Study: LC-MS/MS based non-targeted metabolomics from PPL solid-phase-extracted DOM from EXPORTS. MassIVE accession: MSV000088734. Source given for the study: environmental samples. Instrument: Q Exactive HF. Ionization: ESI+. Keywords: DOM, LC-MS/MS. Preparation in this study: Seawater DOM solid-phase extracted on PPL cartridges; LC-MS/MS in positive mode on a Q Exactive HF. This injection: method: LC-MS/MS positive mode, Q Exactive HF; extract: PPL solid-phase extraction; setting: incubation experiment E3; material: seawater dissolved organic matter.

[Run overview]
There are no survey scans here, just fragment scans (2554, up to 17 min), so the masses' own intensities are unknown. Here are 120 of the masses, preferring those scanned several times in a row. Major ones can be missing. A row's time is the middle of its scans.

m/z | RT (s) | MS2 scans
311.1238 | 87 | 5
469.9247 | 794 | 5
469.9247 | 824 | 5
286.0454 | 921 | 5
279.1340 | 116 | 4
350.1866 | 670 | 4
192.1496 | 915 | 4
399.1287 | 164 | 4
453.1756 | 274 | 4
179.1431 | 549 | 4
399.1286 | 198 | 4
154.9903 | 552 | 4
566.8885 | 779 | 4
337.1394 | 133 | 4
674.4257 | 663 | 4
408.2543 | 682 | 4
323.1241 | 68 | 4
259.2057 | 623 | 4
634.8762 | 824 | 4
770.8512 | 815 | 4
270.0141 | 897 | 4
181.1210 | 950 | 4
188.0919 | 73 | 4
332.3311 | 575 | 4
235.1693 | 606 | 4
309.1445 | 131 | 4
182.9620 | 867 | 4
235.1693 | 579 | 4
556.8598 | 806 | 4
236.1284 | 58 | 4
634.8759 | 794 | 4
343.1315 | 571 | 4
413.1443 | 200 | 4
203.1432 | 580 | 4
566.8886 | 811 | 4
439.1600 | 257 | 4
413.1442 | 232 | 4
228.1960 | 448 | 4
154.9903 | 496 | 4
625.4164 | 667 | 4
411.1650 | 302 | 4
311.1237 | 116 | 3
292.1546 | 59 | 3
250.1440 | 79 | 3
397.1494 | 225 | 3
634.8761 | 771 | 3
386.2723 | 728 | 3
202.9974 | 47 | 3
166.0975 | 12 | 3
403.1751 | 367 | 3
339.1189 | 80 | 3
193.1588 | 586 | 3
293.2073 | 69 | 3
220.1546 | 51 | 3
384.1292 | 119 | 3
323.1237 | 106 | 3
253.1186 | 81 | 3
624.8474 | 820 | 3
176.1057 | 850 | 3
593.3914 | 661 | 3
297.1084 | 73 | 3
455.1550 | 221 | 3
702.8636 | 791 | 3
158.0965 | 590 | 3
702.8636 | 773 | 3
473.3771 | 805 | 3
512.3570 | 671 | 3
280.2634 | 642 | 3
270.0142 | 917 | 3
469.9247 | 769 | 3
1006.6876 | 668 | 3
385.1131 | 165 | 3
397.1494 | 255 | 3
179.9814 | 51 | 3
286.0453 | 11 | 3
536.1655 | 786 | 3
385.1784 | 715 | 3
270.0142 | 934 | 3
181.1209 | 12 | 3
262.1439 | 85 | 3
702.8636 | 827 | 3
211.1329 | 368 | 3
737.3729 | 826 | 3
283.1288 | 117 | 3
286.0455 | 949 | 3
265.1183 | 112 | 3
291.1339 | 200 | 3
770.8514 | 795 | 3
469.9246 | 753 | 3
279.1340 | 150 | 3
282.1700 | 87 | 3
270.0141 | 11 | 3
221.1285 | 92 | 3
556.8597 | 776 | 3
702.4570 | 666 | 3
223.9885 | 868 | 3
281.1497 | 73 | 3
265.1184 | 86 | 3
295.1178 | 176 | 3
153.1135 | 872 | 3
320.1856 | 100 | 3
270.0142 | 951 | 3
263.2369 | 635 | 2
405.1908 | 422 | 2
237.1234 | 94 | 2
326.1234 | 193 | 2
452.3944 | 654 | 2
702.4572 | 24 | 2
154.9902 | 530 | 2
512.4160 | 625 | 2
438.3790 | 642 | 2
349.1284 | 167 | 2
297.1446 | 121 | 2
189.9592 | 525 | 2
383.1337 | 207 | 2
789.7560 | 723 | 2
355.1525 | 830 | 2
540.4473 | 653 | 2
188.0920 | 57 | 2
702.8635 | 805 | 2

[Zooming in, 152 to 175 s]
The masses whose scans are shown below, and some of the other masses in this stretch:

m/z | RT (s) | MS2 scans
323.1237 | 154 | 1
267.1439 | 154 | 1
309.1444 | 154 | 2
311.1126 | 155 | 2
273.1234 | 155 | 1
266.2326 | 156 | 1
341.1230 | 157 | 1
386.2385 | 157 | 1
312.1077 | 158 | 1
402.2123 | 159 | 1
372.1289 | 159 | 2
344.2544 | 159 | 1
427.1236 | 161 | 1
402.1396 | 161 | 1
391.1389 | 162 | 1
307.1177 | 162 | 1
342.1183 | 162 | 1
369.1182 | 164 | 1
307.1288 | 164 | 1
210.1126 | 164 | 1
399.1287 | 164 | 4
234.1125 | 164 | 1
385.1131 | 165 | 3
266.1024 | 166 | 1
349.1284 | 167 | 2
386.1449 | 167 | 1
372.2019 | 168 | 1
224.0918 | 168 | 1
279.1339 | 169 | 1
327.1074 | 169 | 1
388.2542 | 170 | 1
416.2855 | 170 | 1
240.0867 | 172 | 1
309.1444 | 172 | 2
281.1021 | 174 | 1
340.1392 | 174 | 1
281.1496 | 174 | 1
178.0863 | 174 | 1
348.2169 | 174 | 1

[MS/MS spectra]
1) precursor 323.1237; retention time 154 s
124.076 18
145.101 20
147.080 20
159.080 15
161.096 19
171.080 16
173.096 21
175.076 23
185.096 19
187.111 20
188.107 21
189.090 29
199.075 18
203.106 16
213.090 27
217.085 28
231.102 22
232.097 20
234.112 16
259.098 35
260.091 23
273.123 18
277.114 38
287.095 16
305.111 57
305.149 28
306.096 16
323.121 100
Small ions: 124.076 C7H10NO+. No formula scored well. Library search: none.

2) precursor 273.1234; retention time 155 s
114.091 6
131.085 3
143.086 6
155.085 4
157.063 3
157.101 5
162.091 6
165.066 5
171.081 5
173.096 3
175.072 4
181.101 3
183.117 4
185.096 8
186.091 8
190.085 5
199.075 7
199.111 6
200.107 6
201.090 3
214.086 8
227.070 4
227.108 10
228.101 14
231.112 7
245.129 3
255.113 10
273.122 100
Mass differences fit H2O to 255.113, CO to 245.129. Small ions: 171.081 C12H11O+, 143.086 C11H11+, 114.091 C6H12NO+. No formula scored well. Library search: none.

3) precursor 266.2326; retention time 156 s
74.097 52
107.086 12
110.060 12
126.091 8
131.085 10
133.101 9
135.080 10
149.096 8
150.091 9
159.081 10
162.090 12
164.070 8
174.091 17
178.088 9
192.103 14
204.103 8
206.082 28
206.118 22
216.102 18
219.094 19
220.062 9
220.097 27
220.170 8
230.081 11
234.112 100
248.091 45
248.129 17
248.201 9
Best ion formula, uncertain: C13H32NO4+. The call may need more than this one scan. Some main peaks are unassigned, so the spectrum may be mixed.

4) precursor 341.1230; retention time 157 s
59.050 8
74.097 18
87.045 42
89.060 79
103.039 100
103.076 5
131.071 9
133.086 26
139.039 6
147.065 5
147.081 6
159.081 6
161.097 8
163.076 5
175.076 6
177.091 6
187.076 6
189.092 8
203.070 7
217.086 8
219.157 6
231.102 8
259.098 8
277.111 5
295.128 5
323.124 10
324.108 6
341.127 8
Likely formula C16H20O8 ([M+H]+, ion C16H21O8+). (p = 0.87).
Fragment ions:
341.127: C16H21O8+ (precursor)
259.098: C15H15O4+
231.102: C14H15O3+
217.086: C13H13O3+
203.070: C12H11O3+
189.092: C12H13O2+
187.076: C12H11O2+
177.091: C11H13O2+
175.076: C11H11O2+
163.076: C10H11O2+
161.097: C11H13O+
159.081: C11H11O+
147.081: C10H11O+
147.065: C6H11O4+
139.039: C7H7O3+
133.086: C6H13O3+
131.071: C6H11O3+
103.076: C5H11O2+
103.039: C4H7O3+
89.060: C4H9O2+
87.045: C4H7O2+
59.050: C3H7O+

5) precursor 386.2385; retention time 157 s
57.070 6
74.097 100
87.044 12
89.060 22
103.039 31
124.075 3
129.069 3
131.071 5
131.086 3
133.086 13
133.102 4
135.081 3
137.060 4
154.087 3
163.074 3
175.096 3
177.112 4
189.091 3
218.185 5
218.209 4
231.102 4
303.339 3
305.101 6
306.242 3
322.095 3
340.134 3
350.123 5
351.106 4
Best ion formula, uncertain: C16H36NO9+. (p = 0.84).
Fragment ions:
177.112: C8H17O4+
133.086: C6H13O3+
131.071: C6H11O3+
103.039: C4H7O3+
89.060: C4H9O2+
87.044: C4H7O2+
57.070: C4H9+

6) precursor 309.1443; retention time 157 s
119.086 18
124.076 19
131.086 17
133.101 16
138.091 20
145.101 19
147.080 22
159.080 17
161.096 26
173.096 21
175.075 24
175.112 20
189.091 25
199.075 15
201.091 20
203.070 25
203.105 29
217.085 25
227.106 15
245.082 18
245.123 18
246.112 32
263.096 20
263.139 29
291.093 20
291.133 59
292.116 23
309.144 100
Best ion formula, uncertain: C15H21N2O5+. A better scan would help confirm this. (p = 0.81).
Fragment ions:
309.144: C15H21N2O5+ (precursor)
263.139: C14H19N2O3+ (CH2O2 lost)
245.082: C14H13O4+
203.070: C12H11O3+
201.091: C13H13O2+
189.091: C12H13O2+
175.112: C12H15O+
175.075: C11H11O2+
173.096: C12H13O+
159.080: C11H11O+
147.080: C10H11O+
145.101: C11H13+
138.091: C8H12NO+
133.101: C10H13+
131.086: C10H11+
124.076: C7H10NO+
119.086: C9H11+

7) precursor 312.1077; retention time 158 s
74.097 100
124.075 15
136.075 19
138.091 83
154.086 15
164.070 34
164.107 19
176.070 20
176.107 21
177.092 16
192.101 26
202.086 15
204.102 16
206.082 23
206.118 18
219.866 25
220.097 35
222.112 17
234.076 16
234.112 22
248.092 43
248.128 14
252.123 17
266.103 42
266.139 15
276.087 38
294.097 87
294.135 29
Likely formula C14H17NO7 ([M+H]+, ion C14H18NO7+). (p = 0.86).
Fragment ions:
276.087: C14H14NO5+ (2 H2O lost)
266.103: C13H16NO5+ (CH2O2 lost)
248.092: C13H14NO4+ (CH2O2 + H2O lost)
234.112: C13H16NO3+ (CH2O4 lost)
234.076: C12H12NO4+ (C2H6O3 lost)
220.097: C12H14NO3+ (C2H4O4 lost)
206.118: C12H16NO2+
206.082: C11H12NO3+
204.102: C12H14NO2+
177.092: C11H13O2+
176.107: C11H14NO+
176.070: C10H10NO2+
164.107: C10H14NO+
164.070: C9H10NO2+
154.086: C8H12NO2+
138.091: C8H12NO+
136.075: C8H10NO+
124.075: C7H10NO+
74.097: C4H12N+

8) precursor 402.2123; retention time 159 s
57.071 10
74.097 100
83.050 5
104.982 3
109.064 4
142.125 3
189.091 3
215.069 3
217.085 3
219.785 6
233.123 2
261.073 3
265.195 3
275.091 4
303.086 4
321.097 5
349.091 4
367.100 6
Small ions: 74.097 C4H12N+. Candidate ion formulas, none certain: C19H32NO8+, score 0.24. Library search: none.

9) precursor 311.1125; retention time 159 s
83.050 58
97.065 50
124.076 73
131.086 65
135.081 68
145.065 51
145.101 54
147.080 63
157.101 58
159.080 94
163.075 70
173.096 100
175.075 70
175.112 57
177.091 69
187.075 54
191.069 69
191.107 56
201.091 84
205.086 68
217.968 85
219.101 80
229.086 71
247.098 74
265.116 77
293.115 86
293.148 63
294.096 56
Likely formula C15H18O7 ([M+H]+, ion C15H19O7+). (p = 0.90).
Fragment ions:
229.086: C14H13O3+
205.086: C12H13O3+
191.107: C12H15O2+
187.075: C12H11O2+
177.091: C11H13O2+
175.112: C12H15O+
175.075: C11H11O2+
173.096: C12H13O+
163.075: C10H11O2+
159.080: C11H11O+
157.101: C12H13+
147.080: C10H11O+
145.101: C11H13+
145.065: C10H9O+
135.081: C9H11O+
131.086: C10H11+
97.065: C6H9O+
83.050: C5H7O+

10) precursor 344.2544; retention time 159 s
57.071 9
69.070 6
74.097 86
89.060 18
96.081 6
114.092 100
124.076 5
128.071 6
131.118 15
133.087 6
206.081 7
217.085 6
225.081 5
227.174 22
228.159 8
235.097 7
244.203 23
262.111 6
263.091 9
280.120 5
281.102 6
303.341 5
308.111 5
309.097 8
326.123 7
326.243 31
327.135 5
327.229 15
Likely formula C17H33N3O4 ([M+H]+, ion C17H34N3O4+). (p = 0.87).
Fragment ions:
327.229: C17H31N2O4+ (NH3 lost)
244.203: C12H26N3O2+
131.118: C6H15N2O+
128.071: C6H10NO2+
124.076: C7H10NO+
114.092: C6H12NO+
96.081: C6H10N+
74.097: C4H12N+
69.070: C5H9+
57.071: C4H9+

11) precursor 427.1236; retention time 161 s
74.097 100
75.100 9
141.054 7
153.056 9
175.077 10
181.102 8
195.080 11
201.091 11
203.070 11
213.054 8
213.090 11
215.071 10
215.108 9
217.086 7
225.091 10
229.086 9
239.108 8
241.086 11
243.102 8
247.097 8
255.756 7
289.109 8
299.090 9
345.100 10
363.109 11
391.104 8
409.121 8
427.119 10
Mass differences fit CH2O2 + H2O to 363.109. Small ions: 74.097 C4H12N+. No formula scored well. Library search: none.

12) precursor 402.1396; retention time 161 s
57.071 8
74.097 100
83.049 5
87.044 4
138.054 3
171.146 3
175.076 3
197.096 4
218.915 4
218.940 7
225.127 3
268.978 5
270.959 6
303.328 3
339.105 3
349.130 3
Best ion formula, uncertain: C17H24NO10+. Another ion of the same compound would help confirm this. (p = 0.82).
Fragment ions:
83.049: C5H7O+
74.097: C4H12N+
57.071: C4H9+

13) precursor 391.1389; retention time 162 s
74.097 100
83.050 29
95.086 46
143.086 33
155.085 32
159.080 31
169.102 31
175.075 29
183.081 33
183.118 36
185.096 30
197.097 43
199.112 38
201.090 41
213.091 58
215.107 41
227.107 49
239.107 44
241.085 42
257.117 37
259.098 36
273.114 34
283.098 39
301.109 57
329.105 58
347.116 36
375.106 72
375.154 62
Likely formula C20H22O8 ([M+H]+, ion C20H23O8+). (p = 0.75).
Fragment ions:
301.109: C17H17O5+ (C3H6O3 lost)
283.098: C17H15O4+
259.098: C15H15O4+
239.107: C16H15O2+
227.107: C15H15O2+
215.107: C14H15O2+
213.091: C14H13O2+
199.112: C14H15O+
197.097: C14H13O+
185.096: C13H13O+
183.118: C14H15+
183.081: C13H11O+
175.075: C11H11O2+
169.102: C13H13+
159.080: C11H11O+
155.085: C12H11+
143.086: C11H11+
95.086: C7H11+
83.050: C5H7O+

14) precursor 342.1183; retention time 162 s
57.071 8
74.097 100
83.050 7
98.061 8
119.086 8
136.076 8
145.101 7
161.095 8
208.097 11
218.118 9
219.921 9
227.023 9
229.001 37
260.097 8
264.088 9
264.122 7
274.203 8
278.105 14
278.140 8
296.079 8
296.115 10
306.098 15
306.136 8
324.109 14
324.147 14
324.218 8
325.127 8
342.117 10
Best ion formula, uncertain: C15H20NO8+. (p = 0.84).
Fragment ions:
342.117: C15H20NO8+ (precursor)
324.109: C15H18NO7+ (H2O lost)
306.098: C15H16NO6+ (2 H2O lost)
264.088: C13H14NO5+ (C2H6O3 lost)
218.118: C13H16NO2+
208.097: C11H14NO3+
145.101: C11H13+
136.076: C8H10NO+
119.086: C9H11+
98.061: C5H8NO+
83.050: C5H7O+
74.097: C4H12N+
57.071: C4H9+

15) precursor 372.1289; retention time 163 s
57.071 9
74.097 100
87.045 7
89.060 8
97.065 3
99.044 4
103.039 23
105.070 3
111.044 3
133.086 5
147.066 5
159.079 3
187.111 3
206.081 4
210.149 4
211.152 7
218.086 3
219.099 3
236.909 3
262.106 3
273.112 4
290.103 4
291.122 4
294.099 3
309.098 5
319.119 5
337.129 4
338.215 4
Best ion formula, uncertain: C16H22NO9+. (p = 0.63).
Fragment ions:
309.098: C15H17O7+ (CH5NO2 lost)
290.103: C15H16NO5+
210.149: C12H20NO2+
147.066: C6H11O4+
133.086: C6H13O3+
103.039: C4H7O3+
89.060: C4H9O2+
87.045: C4H7O2+
74.097: C4H12N+
57.071: C4H9+

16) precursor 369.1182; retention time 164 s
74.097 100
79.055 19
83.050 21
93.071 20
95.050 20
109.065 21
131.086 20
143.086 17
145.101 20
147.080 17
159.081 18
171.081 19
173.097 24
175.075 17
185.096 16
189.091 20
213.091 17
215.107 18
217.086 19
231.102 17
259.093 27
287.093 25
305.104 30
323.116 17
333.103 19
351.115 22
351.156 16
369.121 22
Likely formula C17H20O9 ([M+H]+, ion C17H21O9+). (p = 0.83).
Fragment ions:
369.121: C17H21O9+ (precursor)
287.093: C16H15O5+
231.102: C14H15O3+
217.086: C13H13O3+
215.107: C14H15O2+
213.091: C14H13O2+
189.091: C12H13O2+
185.096: C13H13O+
175.075: C11H11O2+
173.097: C12H13O+
171.081: C12H11O+
159.081: C11H11O+
147.080: C10H11O+
145.101: C11H13+
143.086: C11H11+
131.086: C10H11+
109.065: C7H9O+
95.050: C6H7O+
93.071: C7H9+
83.050: C5H7O+
79.055: C6H7+

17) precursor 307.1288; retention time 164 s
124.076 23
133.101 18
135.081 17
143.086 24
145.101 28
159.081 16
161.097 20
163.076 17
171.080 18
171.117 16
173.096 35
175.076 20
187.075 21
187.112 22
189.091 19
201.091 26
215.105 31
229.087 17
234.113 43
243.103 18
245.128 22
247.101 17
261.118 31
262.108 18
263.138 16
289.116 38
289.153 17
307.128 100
Best ion formula, uncertain: C15H19N2O5+. A better scan would help confirm this. (p = 0.81).
Candidates for C15H18N2O5 [M+H]+, with the chance of each:
COc1ccc(CCN2C(=O)NC(CCC(=O)O)C2=O)cc1 (21%)
none of these (79%)
Fragment ions:
307.128: C15H19N2O5+ (precursor)
262.108: C14H16NO4+ (CH3NO lost)
234.113: C13H16NO3+ (C2H3NO2 lost)
229.087: C14H13O3+ (CH6N2O2 lost)
189.091: C12H13O2+
187.112: C13H15O+
187.075: C12H11O2+
175.076: C11H11O2+
173.096: C12H13O+
171.117: C13H15+
171.080: C12H11O+
163.076: C10H11O2+
161.097: C11H13O+
159.081: C11H11O+
145.101: C11H13+
143.086: C11H11+
135.081: C9H11O+
133.101: C10H13+
124.076: C7H10NO+

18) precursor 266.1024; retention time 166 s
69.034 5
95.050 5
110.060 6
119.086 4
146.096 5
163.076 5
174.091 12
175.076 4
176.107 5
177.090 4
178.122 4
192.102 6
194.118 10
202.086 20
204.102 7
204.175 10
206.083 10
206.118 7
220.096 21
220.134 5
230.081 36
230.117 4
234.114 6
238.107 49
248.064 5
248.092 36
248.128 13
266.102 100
Ion formula C13H16NO5+; adduct and structure open. (p = 0.99).
Fragment ions:
266.102: C13H16NO5+ (precursor)
248.092: C13H14NO4+ (H2O lost)
238.107: C12H16NO4+ (CO lost)
230.081: C13H12NO3+ (2 H2O lost)
206.083: C11H12NO3+ (C2H4O2 lost)
204.102: C12H14NO2+ (CH2O3 lost)
202.086: C12H12NO2+ (CH2O2 + H2O lost)
194.118: C11H16NO2+ (C2O3 lost)
192.102: C11H14NO2+ (C2H2O3 lost)
178.122: C11H16NO+ (C2O4 lost)
176.107: C11H14NO+ (C2H2O4 lost)
175.076: C11H11O2+ (C2H5NO3 lost)
174.091: C11H12NO+ (C2H4O4 lost)
163.076: C10H11O2+
119.086: C9H11+
110.060: C6H8NO+
95.050: C6H7O+
69.034: C4H5O+

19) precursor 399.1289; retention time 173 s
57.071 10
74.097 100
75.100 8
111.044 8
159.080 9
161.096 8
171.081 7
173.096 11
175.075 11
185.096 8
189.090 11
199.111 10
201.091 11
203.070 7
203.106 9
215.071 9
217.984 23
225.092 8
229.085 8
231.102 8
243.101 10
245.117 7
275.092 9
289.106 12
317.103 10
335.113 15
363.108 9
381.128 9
Likely formula C18H22O10 ([M+H]+, ion C18H23O10+). Some main peaks are unassigned, so the spectrum may be mixed.

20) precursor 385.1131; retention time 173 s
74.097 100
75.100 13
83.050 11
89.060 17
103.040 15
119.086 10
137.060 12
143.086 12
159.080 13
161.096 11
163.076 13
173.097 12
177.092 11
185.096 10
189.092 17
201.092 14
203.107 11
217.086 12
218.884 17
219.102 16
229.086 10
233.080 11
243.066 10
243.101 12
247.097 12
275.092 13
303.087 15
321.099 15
Best ion formula, uncertain: C17H21O10+. A better scan would help confirm this. (p = 0.74).
Fragment ions:
303.087: C16H15O6+
275.092: C15H15O5+
247.097: C14H15O4+
243.101: C15H15O3+
243.066: C14H11O4+
229.086: C14H13O3+
219.102: C13H15O3+
217.086: C13H13O3+
203.107: C13H15O2+
201.092: C13H13O2+
189.092: C12H13O2+
185.096: C13H13O+
177.092: C11H13O2+
173.097: C12H13O+
163.076: C10H11O2+
161.096: C11H13O+
159.080: C11H11O+
143.086: C11H11+
137.060: C8H9O2+
119.086: C9H11+
103.040: C4H7O3+
89.060: C4H9O2+
83.050: C5H7O+

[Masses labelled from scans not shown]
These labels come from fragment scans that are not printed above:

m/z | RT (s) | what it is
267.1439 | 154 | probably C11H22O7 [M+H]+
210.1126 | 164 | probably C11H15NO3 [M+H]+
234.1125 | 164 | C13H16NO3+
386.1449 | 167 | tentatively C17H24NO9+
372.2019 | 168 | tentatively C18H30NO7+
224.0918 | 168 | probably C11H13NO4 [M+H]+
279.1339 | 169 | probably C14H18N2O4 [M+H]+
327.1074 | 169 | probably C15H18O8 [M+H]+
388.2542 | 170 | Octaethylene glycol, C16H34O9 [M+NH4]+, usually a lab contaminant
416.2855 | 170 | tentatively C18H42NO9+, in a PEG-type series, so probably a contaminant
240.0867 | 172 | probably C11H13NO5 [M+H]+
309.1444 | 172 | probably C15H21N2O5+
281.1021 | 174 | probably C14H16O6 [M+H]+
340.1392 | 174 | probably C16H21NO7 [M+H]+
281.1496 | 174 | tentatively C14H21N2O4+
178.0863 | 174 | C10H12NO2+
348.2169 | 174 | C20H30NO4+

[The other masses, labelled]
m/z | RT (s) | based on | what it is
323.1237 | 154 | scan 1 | unassigned
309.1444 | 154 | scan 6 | tentatively C15H21N2O5+
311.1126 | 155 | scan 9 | probably C15H18O7 [M+H]+
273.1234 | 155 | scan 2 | unassigned
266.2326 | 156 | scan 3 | tentatively C13H32NO4+ (the spectrum may be mixed)
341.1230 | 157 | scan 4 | probably C16H20O8 [M+H]+
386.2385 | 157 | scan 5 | tentatively C16H36NO9+
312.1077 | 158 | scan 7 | probably C14H17NO7 [M+H]+
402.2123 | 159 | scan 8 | unassigned
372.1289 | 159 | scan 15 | tentatively C16H22NO9+
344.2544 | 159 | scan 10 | probably C17H33N3O4 [M+H]+
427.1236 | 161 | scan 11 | unassigned
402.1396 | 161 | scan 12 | tentatively C17H24NO10+
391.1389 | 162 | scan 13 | probably C20H22O8 [M+H]+
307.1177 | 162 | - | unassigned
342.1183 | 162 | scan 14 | tentatively C15H20NO8+
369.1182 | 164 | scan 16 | probably C17H20O9 [M+H]+
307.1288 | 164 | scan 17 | tentatively C15H19N2O5+
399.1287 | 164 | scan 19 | probably C18H22O10 [M+H]+ (the spectrum may be mixed)
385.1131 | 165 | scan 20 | tentatively C17H21O10+
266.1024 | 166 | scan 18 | C13H16NO5+
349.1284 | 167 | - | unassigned